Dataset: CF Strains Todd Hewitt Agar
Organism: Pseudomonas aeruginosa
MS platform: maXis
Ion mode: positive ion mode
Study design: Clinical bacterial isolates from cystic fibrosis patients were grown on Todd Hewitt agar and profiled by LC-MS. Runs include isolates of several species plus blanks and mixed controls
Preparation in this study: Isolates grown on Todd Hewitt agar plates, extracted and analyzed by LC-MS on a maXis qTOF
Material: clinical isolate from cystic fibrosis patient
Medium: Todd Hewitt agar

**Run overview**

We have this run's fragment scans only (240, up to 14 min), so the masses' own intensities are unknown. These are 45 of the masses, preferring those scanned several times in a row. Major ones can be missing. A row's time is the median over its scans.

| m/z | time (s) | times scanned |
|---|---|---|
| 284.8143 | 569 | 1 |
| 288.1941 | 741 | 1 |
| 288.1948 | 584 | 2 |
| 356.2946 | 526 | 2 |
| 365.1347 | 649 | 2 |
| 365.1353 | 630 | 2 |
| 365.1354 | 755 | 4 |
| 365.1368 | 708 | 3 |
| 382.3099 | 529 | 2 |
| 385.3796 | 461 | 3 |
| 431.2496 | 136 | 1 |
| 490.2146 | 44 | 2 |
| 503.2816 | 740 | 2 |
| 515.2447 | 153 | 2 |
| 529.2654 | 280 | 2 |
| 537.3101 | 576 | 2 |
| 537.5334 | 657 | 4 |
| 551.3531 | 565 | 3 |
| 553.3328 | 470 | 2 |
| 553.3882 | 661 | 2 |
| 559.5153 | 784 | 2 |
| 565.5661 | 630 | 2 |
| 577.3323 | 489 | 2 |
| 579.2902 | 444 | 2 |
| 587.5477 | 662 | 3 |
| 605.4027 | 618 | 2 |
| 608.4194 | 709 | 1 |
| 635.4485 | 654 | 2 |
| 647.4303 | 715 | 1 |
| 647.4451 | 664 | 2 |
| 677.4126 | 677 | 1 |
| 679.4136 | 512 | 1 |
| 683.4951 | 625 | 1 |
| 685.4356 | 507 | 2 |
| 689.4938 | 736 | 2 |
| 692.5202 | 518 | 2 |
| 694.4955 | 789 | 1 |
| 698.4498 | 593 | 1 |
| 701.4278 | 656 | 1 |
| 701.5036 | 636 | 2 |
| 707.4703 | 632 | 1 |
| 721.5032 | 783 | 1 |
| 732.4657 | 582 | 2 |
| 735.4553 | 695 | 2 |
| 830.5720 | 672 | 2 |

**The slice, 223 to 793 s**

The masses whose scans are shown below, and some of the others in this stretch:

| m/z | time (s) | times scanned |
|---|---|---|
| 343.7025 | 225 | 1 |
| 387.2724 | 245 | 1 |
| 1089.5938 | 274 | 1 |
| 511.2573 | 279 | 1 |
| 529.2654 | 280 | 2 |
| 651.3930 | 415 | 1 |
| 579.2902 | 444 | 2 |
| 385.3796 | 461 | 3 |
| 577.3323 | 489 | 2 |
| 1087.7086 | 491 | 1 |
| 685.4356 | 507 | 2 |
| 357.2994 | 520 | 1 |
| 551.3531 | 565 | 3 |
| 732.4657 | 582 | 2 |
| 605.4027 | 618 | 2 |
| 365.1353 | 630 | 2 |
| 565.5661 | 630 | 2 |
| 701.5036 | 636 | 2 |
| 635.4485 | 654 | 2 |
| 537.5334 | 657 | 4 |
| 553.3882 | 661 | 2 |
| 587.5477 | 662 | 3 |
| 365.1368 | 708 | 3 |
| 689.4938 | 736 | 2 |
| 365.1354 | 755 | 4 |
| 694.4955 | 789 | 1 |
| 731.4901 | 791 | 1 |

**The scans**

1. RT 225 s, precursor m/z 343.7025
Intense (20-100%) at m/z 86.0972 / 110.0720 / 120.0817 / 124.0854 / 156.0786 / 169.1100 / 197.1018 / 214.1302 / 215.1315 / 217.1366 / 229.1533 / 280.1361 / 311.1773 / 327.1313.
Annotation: Fragments with one fitting formula: 86.0972 C5H12N+. Possible markers: 86.0972 (leucine or isoleucine immonium). No formula scored well. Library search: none.

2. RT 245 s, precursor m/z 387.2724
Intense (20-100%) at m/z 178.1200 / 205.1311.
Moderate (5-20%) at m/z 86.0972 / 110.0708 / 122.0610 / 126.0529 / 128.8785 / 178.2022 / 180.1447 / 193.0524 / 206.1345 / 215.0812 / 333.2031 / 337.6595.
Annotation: Ion formula C20H36N4NaO2+; adduct and structure open. A better scan would help confirm this. Estimated probability 0.93.
Annotated peaks: m/z 86.0972 C5H12N+; m/z 110.0708 C5H8N3+; m/z 122.0610 C7H8NO+; m/z 126.0529 C4H9NNaO2+; m/z 178.1200 C9H17NNaO+; m/z 205.1311 C10H18N2NaO+ (loss of C10H18N2O)

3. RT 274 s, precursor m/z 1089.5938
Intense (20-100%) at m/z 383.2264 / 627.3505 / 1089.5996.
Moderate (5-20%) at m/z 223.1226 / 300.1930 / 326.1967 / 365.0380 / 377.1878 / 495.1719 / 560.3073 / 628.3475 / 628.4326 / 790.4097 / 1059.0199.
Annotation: Ion formula probably C55H81N10O13+. Estimated probability 0.58.
Annotated peaks: m/z 223.1226 C15H15N2+; m/z 1089.5996 precursor
Structure candidates for C55H80N10O13 [M+H]+, most likely first: CCC(C)C(NC(=O)C1CCCN1C(=O)CNC(=O)C1CCCN1C(=O)C(Cc1ccccc1)NC(=O)C1CCCN1C(=O)C(Cc1ccc(O)cc1)NC(=O)C(NC(=O)C(CC(C)C)NC(=O)C(N)CO)C(C)C)C(=O)O 0.13; something else 0.87

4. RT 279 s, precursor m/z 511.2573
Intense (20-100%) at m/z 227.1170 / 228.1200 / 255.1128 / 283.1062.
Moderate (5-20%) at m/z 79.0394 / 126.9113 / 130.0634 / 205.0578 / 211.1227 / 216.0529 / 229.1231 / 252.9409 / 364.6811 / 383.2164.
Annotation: C27H35N4O6+; most likely C27H34N4O6 as [M+H]+. No structure assigned. A better scan would help confirm this. Estimated probability 0.81.
Annotated peaks: m/z 79.0394 C2H7O3+; m/z 130.0634 C9H8N+; m/z 211.1227 C14H15N2+; m/z 227.1170 C14H15N2O+; m/z 255.1128 C15H15N2O2+; m/z 283.1062 C16H15N2O3+; m/z 383.2164 C19H31N2O6+ (loss of C8H4N2)

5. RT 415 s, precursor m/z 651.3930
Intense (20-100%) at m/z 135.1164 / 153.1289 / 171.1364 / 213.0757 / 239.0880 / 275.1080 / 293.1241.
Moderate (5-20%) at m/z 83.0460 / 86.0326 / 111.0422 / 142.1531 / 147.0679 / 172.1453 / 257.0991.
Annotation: Ion formula probably C32H59O13+.

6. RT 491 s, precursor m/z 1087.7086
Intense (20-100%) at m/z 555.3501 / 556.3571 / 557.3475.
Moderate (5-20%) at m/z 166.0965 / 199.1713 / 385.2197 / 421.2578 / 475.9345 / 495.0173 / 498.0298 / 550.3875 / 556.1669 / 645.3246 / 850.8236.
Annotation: Ion formula probably C56H104NaO18+. A better scan would help confirm this. Some main peaks are unassigned, so the spectrum may be mixed.

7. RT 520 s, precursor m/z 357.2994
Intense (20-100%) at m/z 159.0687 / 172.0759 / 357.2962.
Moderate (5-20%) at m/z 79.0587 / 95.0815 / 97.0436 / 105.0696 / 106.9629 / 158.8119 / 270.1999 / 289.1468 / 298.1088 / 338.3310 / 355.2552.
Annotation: Fragments with one fitting formula: 105.0696 C8H9+. No formula scored well. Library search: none.

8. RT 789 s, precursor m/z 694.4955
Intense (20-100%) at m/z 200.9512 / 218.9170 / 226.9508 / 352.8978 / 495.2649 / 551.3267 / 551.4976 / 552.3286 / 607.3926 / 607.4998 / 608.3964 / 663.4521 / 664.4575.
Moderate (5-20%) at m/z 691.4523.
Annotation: Mass differences fit CH5N to 663.4521. No formula scored well. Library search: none.

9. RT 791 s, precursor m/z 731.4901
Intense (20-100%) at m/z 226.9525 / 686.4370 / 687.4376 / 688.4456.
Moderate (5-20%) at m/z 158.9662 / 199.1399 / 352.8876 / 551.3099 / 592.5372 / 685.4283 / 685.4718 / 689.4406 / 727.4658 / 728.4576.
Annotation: Mass differences fit C3H6 to 689.4406. No formula scored well. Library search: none.

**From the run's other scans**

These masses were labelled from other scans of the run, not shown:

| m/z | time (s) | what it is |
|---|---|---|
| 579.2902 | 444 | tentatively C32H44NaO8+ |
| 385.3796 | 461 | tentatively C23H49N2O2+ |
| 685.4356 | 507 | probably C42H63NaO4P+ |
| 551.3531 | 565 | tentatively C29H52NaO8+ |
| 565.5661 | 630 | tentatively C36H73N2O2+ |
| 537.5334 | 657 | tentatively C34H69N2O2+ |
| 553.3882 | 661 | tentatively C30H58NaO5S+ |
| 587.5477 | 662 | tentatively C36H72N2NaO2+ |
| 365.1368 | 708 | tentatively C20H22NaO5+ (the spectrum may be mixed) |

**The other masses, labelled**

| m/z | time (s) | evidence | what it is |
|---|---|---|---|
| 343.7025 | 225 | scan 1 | unassigned |
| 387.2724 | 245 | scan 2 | probably C20H36N4NaO2+ |
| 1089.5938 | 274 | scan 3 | tentatively C55H81N10O13+ |
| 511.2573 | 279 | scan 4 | probably C27H34N4O6 [M+H]+ |
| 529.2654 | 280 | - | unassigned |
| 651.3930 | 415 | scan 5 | tentatively C32H59O13+ |
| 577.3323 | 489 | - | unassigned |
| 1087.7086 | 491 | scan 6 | tentatively C56H104NaO18+ (the spectrum may be mixed) |
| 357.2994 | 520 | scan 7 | unassigned |
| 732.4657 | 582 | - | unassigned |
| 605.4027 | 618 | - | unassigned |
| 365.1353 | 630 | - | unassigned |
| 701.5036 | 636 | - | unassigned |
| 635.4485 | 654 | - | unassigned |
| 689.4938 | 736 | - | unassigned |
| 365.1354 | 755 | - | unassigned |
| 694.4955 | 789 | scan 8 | unassigned |
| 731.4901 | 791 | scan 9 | unassigned |